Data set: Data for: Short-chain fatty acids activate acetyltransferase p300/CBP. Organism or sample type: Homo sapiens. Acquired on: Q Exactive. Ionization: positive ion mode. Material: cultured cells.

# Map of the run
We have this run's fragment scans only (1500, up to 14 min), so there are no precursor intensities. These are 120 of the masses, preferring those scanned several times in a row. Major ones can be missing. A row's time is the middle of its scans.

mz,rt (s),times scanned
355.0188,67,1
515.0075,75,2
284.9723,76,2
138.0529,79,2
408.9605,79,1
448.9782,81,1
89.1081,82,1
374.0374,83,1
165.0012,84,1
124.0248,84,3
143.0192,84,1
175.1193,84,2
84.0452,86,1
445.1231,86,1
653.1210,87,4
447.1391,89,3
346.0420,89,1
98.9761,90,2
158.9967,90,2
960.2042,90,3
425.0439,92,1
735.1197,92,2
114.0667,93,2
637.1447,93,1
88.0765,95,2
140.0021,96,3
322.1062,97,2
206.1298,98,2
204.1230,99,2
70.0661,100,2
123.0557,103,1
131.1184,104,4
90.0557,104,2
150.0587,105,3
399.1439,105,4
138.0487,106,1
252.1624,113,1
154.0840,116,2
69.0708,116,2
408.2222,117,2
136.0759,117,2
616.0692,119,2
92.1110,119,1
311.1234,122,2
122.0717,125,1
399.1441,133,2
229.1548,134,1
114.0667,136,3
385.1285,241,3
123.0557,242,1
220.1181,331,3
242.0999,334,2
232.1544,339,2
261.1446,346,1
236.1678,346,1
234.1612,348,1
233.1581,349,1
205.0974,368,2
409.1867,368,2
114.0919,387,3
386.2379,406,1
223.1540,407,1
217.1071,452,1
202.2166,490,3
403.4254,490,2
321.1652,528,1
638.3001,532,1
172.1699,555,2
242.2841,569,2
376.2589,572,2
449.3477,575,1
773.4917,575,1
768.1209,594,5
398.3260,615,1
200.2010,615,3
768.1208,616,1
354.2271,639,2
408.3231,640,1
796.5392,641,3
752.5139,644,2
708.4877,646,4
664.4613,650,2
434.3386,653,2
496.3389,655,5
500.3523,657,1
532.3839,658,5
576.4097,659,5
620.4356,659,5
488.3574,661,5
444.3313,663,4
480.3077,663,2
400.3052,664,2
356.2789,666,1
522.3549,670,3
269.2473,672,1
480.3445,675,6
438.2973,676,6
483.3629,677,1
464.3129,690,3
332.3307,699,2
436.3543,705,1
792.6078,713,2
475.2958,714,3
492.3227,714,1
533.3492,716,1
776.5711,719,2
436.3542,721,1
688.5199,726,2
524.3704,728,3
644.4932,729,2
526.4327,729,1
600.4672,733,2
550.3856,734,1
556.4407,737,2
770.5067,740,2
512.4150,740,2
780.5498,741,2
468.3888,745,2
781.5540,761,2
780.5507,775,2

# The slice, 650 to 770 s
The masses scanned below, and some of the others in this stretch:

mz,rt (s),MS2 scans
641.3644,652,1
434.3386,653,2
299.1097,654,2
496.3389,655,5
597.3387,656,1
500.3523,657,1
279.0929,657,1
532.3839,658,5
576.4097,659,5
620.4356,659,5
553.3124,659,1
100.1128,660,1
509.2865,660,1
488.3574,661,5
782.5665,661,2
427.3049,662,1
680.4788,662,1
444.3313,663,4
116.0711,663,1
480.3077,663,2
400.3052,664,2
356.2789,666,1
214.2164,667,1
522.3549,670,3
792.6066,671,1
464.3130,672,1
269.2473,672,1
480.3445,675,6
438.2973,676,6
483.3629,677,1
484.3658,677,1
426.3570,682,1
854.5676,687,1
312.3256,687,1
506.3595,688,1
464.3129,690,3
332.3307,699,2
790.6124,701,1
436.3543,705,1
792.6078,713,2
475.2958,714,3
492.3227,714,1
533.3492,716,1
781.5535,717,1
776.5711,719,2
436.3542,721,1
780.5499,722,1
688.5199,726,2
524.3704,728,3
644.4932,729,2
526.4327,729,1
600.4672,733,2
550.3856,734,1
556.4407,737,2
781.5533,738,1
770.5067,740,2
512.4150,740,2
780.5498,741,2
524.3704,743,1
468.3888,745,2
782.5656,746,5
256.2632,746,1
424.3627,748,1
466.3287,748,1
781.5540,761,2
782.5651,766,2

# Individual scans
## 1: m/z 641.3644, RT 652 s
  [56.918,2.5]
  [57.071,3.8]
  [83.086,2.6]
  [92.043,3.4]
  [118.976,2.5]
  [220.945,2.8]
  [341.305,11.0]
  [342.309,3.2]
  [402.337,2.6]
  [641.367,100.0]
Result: Likely formula C32H58O10 ([M+K]+, ion C32H58KO10+). Another ion of the same compound would help confirm this. Estimated probability 0.88.

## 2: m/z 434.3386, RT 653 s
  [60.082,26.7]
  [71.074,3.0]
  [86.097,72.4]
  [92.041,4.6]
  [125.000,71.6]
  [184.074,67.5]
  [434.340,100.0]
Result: Fragments: 125.000 C2H6O4P+, 86.097 C5H12N+. Likely formula C23H48NO4P ([M+H]+, ion C23H49NO4P+). Estimated probability 0.82.

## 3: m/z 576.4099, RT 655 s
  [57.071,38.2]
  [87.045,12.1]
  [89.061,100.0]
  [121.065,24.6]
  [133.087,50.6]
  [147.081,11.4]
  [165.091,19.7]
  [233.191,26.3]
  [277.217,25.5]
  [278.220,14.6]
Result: Peaks explained: 133.087 C6H13O3+, 89.061 C4H9O2+, 57.071 C4H9+. Likely Anapoe-X-114, CC(C)(C)CC(C)(C)c1ccc(OCCOCCOCCOCCOCCOCCOCCOCCO)cc1 (C30H54O9, [M+NH4]+). Estimated probability 0.72.
Structure candidates for C30H54O9 [M+NH4]+, most likely first: 72% Anapoe-X-114, CC(C)(C)CC(C)(C)c1ccc(OCCOCCOCCOCCOCCOCCOCCOCCO)cc1; 28% other

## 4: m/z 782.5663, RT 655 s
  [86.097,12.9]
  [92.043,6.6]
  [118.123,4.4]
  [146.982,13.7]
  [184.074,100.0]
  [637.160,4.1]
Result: Composition C42H82NNaO8P+; not identified further. This scan alone may not settle the call. Estimated probability 0.91.

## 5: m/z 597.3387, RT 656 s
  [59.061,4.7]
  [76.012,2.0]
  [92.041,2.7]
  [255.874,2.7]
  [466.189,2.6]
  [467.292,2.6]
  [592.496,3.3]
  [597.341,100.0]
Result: Comes out with scan 3, and the two masses fit one molecule, C30H54O9, as [M+NH4]+ there and [M+K]+ here. The ion is then C30H54KO9+.

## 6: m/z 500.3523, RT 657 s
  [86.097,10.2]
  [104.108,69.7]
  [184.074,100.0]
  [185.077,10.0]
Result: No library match. No formula scored well. Small ions: 104.108 C5H14NO+, 86.097 C5H12N+.

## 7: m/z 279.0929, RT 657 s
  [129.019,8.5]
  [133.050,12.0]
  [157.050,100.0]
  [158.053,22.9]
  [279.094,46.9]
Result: Tentative composition C18H16OP+. Much of the strong signal is not assigned to this ion.

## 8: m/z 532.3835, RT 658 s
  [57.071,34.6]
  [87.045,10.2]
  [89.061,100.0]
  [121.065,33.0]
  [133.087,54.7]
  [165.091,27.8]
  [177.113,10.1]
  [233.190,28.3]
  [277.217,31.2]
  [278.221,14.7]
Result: Peaks explained: 277.217 C18H29O2+, 233.190 C16H25O+, 121.065 C8H9O+, 57.071 C4H9+. Likely CC(C)(C)CC(C)(C)c1ccc(OCCOCCOCCOCCOCCOCCOCCO)cc1 (C28H50O8, [M+NH4]+). Estimated probability 0.78. Class: Benzene and substituted derivatives.
Structure candidates for C28H50O8 [M+NH4]+, most likely first: 78% CC(C)(C)CC(C)(C)c1ccc(OCCOCCOCCOCCOCCOCCOCCO)cc1; 22% other

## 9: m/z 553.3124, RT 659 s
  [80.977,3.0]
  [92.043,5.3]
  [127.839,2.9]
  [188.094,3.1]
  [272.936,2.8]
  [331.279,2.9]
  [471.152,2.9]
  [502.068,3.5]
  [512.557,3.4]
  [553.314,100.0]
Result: Appears at about the same time as scan 8, and the two masses fit one molecule, C28H50O8, as [M+NH4]+ there and [M+K]+ here. That would make the ion C28H50KO8+.

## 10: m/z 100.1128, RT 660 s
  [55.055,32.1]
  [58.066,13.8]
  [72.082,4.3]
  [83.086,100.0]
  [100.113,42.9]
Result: Fragment formulas: 83.086 C6H11+, 72.082 C4H10N+, 58.066 C3H8N+, 55.055 C4H7+. Likely Cyclohexylamine, NC1CCCCC1 (C6H13N, [M+H]+). Estimated probability 0.71.
Structure candidates for C6H13N [M+H]+, most likely first: 71% Cyclohexylamine, NC1CCCCC1; 29% other

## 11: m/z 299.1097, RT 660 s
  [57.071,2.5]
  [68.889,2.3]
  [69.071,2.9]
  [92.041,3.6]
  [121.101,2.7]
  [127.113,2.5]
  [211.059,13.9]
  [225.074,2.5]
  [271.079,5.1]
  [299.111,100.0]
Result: Fragments: 271.079 C10H16NaO7+, 211.059 C8H12NaO5+, 69.071 C5H9+, 57.071 C4H9+. Tentatively Triethyl citrate, CCOC(=O)CC(O)(CC(=O)OCC)C(=O)OCC (C12H20O7, [M+Na]+). Estimated probability 0.64. Class: Carboxylic acids and derivatives.
Structure candidates for C12H20O7 [M+Na]+, most likely first: 64% Triethyl citrate, CCOC(=O)CC(O)(CC(=O)OCC)C(=O)OCC; 36% other

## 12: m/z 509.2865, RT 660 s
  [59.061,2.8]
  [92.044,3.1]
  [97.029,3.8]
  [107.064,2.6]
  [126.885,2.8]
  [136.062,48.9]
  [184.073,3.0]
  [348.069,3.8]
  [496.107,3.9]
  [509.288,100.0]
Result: Composition C26H46KO7+; not identified further. Another ion of the same compound would help confirm this.

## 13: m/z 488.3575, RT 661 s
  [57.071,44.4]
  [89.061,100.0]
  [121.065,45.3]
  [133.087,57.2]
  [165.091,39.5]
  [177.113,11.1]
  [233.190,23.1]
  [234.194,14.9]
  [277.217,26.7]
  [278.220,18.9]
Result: Assigned ions: 233.190 C16H25O+, 165.091 C10H13O2+, 121.065 C8H9O+, 57.071 C4H9+. Likely CC(C)(C)CC(C)(C)c1ccc(OCCOCCOCCOCCOCCOCCO)cc1 (C26H46O7, [M+NH4]+). Estimated probability 0.72.
Structure candidates for C26H46O7 [M+NH4]+, most likely first: 72% CC(C)(C)CC(C)(C)c1ccc(OCCOCCOCCOCCOCCOCCO)cc1; 28% other

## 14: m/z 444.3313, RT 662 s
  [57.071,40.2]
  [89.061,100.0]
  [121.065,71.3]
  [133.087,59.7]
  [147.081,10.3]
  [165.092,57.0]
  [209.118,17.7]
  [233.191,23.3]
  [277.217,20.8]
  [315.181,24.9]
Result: Likely CC(C)(C)CC(C)(C)c1ccc(OCCOCCOCCOCCOCCO)cc1 (C24H42O6, [M+NH4]+). Estimated probability 0.75.
Structure candidates for C24H42O6 [M+NH4]+, most likely first: 75% CC(C)(C)CC(C)(C)c1ccc(OCCOCCOCCOCCOCCO)cc1; 25% other

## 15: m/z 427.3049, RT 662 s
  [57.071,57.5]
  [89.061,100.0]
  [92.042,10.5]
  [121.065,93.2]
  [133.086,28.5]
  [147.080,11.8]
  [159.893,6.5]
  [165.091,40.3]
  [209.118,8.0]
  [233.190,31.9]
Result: Elutes with scan 14, and the two masses fit one molecule, C24H42O6, as [M+NH4]+ there and [M+H]+ here. Assigned ions: 233.190 C16H25O+, 209.118 C12H17O3+, 165.091 C10H13O2+, 147.080 C10H11O+, 121.065 C8H9O+, 57.071 C4H9+. Tentatively CC(C)(C)CC(C)(C)c1ccc(OCCOCCOCCOCCOCCO)cc1 (C24H42O6, [M+H]+). Estimated probability 0.67. Class: Benzene and substituted derivatives.
Structure candidates for C24H42O6 [M+H]+, most likely first: 67% CC(C)(C)CC(C)(C)c1ccc(OCCOCCOCCOCCOCCO)cc1; 33% other

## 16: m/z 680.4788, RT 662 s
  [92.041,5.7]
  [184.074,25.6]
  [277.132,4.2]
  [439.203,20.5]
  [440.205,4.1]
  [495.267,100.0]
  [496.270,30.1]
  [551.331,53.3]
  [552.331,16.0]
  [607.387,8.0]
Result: Assigned ions: 551.331 C34H48O4P+, 495.267 C30H40O4P+, 439.203 C26H32O4P+, 184.074 C5H15NO4P+. Tentative composition C42H67NO4P+. Estimated probability 0.67.

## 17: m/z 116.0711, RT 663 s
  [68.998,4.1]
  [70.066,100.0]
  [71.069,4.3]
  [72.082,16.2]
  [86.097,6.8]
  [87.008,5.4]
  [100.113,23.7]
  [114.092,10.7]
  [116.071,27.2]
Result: Fragments: 72.082 C4H10N+, 70.066 C4H8N+. [M+H]+ of C5H9NO2; a weak lead is Proline, O=C(O)C1CCCN1 or something close to it. Estimated probability 0.69. Class: Carboxylic acids and derivatives.
Structure candidates for C5H9NO2 [M+H]+, most likely first: 48% Proline, O=C(O)C1CCCN1; 52% other

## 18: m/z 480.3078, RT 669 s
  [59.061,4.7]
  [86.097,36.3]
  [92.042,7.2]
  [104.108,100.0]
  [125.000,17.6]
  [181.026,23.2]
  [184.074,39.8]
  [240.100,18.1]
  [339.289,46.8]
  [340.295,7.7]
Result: Peaks explained: 184.074 C5H15NO4P+, 181.026 C5H10O5P+, 104.108 C5H14NO+, 86.097 C5H12N+. Composition C23H47NO7P+; not identified further. Estimated probability 1.00.

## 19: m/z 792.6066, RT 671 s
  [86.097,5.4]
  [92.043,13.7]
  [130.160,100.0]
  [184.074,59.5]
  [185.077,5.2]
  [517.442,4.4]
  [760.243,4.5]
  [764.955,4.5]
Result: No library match. No formula scored well. Small ions: 130.160 C8H20N+, 86.097 C5H12N+.

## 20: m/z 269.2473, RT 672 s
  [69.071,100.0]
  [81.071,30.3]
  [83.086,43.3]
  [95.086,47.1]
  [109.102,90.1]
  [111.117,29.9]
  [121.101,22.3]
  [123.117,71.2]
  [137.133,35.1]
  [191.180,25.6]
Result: Peaks explained: 109.102 C8H13+, 69.071 C5H9+. Likely formula C17H32O2 ([M+H]+, ion C17H33O2+). Estimated probability 0.86.
Structure candidates for C17H32O2 [M+H]+, most likely first: 16% CC(O)CC1C(C)(O)CCC2C(C)(C)CCCC21C; 84% other

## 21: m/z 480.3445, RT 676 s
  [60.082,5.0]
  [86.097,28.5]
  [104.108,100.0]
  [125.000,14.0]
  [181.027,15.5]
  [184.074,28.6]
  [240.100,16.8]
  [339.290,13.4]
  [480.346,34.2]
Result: Peaks explained: 184.074 C5H15NO4P+, 104.108 C5H14NO+, 86.097 C5H12N+. Likely formula C24H50NO6P ([M+H]+, ion C24H51NO6P+). Estimated probability 0.96.

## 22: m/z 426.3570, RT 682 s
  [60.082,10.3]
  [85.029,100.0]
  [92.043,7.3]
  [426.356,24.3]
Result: Assigned ions: 85.029 C4H5O2+, 60.082 C3H10N+. Composition C25H48NO4+; not identified further. Estimated probability 1.00.

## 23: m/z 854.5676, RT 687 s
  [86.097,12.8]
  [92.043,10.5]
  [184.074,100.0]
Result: Peaks explained: 184.074 C5H15NO4P+, 86.097 C5H12N+. [M+H]+ of PC 42:10, C50H80NO8P (rule-based lipid annotation).

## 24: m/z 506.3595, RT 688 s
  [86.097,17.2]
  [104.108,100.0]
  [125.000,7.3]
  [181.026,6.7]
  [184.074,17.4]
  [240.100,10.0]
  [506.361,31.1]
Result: Assigned product ions: 240.100 C8H19NO5P+, 184.074 C5H15NO4P+, 181.026 C5H10O5P+, 125.000 C2H6O4P+, 104.108 C5H14NO+, 86.097 C5H12N+. [M+H]+ of LPC O-18:2, C26H52NO6P. Estimated probability 0.92.

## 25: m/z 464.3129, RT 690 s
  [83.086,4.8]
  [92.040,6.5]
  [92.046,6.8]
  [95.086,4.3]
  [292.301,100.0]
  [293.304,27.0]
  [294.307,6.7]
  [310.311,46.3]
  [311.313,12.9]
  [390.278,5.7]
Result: Fragments: 390.278 C20H41NO4P+, 310.311 C20H40NO+, 292.301 C20H38N+. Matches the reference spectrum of LPE O-18:2: C23H46NO6P, ion [M+H]+.

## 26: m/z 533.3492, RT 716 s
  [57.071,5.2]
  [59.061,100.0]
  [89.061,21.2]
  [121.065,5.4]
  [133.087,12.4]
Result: Composition C30H50N2O4P+; not identified further. Another ion of the same compound would help confirm this. Estimated probability 0.93.

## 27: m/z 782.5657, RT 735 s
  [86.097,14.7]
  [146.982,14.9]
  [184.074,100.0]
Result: Peaks explained: 146.982 C2H5NaO4P+, 86.097 C5H12N+. Composition C42H82NNaO8P+; not identified further. Estimated probability 0.95.

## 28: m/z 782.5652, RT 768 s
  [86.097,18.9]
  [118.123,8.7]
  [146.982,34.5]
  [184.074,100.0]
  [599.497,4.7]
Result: Peaks explained: 146.982 C2H5NaO4P+, 86.097 C5H12N+. Composition C42H82NNaO8P+; not identified further. Estimated probability 0.95. Class: Glycerophospholipids.

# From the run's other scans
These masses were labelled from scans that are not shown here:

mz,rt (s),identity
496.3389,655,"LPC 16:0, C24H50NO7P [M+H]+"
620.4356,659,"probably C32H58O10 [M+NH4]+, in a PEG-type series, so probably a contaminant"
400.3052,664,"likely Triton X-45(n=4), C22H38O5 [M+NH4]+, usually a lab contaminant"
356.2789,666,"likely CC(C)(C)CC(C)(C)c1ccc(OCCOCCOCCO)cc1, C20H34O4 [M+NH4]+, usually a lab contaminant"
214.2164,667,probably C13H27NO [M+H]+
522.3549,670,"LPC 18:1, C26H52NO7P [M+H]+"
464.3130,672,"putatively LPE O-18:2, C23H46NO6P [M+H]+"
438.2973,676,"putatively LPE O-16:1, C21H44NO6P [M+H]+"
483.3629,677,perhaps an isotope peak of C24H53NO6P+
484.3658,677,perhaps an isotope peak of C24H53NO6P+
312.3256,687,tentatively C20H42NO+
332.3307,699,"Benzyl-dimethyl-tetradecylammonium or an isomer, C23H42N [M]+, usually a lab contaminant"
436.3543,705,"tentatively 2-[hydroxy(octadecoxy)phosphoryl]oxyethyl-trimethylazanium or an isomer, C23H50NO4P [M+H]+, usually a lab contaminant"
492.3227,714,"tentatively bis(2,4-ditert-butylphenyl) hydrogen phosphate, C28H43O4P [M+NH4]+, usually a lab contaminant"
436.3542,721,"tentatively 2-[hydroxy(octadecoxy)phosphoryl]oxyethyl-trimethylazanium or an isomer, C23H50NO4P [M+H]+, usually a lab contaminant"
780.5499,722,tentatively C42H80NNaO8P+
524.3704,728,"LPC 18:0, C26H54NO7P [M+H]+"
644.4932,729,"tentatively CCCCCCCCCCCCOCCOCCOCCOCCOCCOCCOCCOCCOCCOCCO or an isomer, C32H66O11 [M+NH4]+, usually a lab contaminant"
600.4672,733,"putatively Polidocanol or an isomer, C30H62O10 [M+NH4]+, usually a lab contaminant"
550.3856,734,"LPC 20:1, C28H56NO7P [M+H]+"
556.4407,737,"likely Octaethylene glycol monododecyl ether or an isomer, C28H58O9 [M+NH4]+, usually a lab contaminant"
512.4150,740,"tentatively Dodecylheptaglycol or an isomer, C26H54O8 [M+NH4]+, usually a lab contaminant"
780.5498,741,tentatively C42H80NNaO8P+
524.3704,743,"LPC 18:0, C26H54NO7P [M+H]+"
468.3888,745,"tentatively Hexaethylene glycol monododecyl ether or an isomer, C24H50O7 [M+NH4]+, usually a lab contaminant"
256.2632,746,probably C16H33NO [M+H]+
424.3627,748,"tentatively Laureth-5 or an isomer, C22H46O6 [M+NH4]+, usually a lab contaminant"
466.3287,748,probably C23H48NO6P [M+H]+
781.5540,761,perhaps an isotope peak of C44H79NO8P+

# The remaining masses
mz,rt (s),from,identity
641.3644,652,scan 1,"probably C32H58O10 [M+K]+, in a PEG-type series, so probably a contaminant"
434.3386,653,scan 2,probably C23H48NO4P [M+H]+
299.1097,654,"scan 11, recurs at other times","tentatively Triethyl citrate, C12H20O7 [M+Na]+, usually a lab contaminant (perhaps background, or a peak's tail)"
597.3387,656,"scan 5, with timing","probably [M+K]+ of the molecule that gives 576.4097 (likely Anapoe-X-114), usually a lab contaminant"
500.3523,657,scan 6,unlabelled
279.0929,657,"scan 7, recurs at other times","tentatively C18H16OP+ (the spectrum may be mixed) (perhaps background, or a peak's tail)"
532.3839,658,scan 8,"likely CC(C)(C)CC(C)(C)c1ccc(OCCOCCOCCOCCOCCOCCOCCO)cc1, C28H50O8 [M+NH4]+, usually a lab contaminant"
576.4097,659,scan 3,"likely Anapoe-X-114, C30H54O9 [M+NH4]+, usually a lab contaminant"
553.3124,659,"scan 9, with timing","probably [M+K]+ of the molecule that gives 532.3839 (C28H50O8), usually a lab contaminant"
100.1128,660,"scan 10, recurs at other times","likely Cyclohexylamine, C6H13N [M+H]+, usually a lab contaminant (perhaps background, or a peak's tail)"
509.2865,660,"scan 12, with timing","probably [M+K]+ of the molecule that gives 488.3574 (C26H46O7), usually a lab contaminant"
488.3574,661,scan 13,"likely CC(C)(C)CC(C)(C)c1ccc(OCCOCCOCCOCCOCCOCCO)cc1, C26H46O7 [M+NH4]+, usually a lab contaminant"
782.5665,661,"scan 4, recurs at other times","probably C42H82NNaO8P+ (perhaps background, or a peak's tail)"
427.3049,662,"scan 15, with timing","probably [M+H]+ of the molecule that gives 444.3313 (likely CC(C)(C)CC(C)(C)c1ccc(OCCOCCOCCOCCOCCO)cc1), usually a lab contaminant"
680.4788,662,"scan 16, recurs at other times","tentatively C42H67NO4P+ (perhaps background, or a peak's tail)"
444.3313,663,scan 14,"likely CC(C)(C)CC(C)(C)c1ccc(OCCOCCOCCOCCOCCO)cc1, C24H42O6 [M+NH4]+, usually a lab contaminant"
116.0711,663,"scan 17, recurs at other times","tentatively Proline or an isomer, C5H9NO2 [M+H]+ (perhaps background, or a peak's tail)"
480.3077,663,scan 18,C23H47NO7P+
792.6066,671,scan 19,unlabelled
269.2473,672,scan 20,probably C17H32O2 [M+H]+
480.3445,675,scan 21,probably C24H50NO6P [M+H]+
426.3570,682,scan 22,C25H48NO4+
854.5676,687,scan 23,"PC 42:10, C50H80NO8P [M+H]+"
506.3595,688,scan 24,"LPC O-18:2, C26H52NO6P [M+H]+"
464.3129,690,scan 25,"putatively LPE O-18:2, C23H46NO6P [M+H]+"
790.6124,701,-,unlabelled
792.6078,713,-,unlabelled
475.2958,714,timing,"probably [M+H]+ of the molecule that gives 492.3227 (C28H43O4P), usually a lab contaminant"
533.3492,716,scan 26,probably C30H50N2O4P+
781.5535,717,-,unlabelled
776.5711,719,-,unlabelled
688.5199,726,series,"likely a PEG-type polymer or detergent, in a series 44.026 Da apart in neutral mass"
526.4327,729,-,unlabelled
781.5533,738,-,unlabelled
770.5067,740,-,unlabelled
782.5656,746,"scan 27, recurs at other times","C42H82NNaO8P+ (perhaps background, or a peak's tail)"
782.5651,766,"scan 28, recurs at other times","C42H82NNaO8P+ (perhaps background, or a peak's tail)"

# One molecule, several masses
- At 658 s, 2 masses probably come from one molecule, likely CC(C)(C)CC(C)(C)c1ccc(OCCOCCOCCOCCOCCOCCOCCO)cc1 (C28H50O8), usually a lab contaminant: 532.3839 [M+NH4]+ and 553.3124 [M+K]+.
- At 659 s, 2 masses probably come from one molecule, likely Anapoe-X-114 (C30H54O9), usually a lab contaminant: 576.4097 [M+NH4]+ and 597.3387 [M+K]+.
- At 661 s, 2 masses probably come from one molecule, likely CC(C)(C)CC(C)(C)c1ccc(OCCOCCOCCOCCOCCOCCO)cc1 (C26H46O7), usually a lab contaminant: 488.3574 [M+NH4]+ and 509.2865 [M+K]+.
- At 663 s, 2 masses probably come from one molecule, likely CC(C)(C)CC(C)(C)c1ccc(OCCOCCOCCOCCOCCO)cc1 (C24H42O6), usually a lab contaminant: 444.3313 [M+NH4]+ and 427.3049 [M+H]+.
- At 714 s, 2 masses probably come from one molecule, tentatively bis(2,4-ditert-butylphenyl) hydrogen phosphate (C28H43O4P), usually a lab contaminant: 492.3227 [M+NH4]+ and 475.2958 [M+H]+.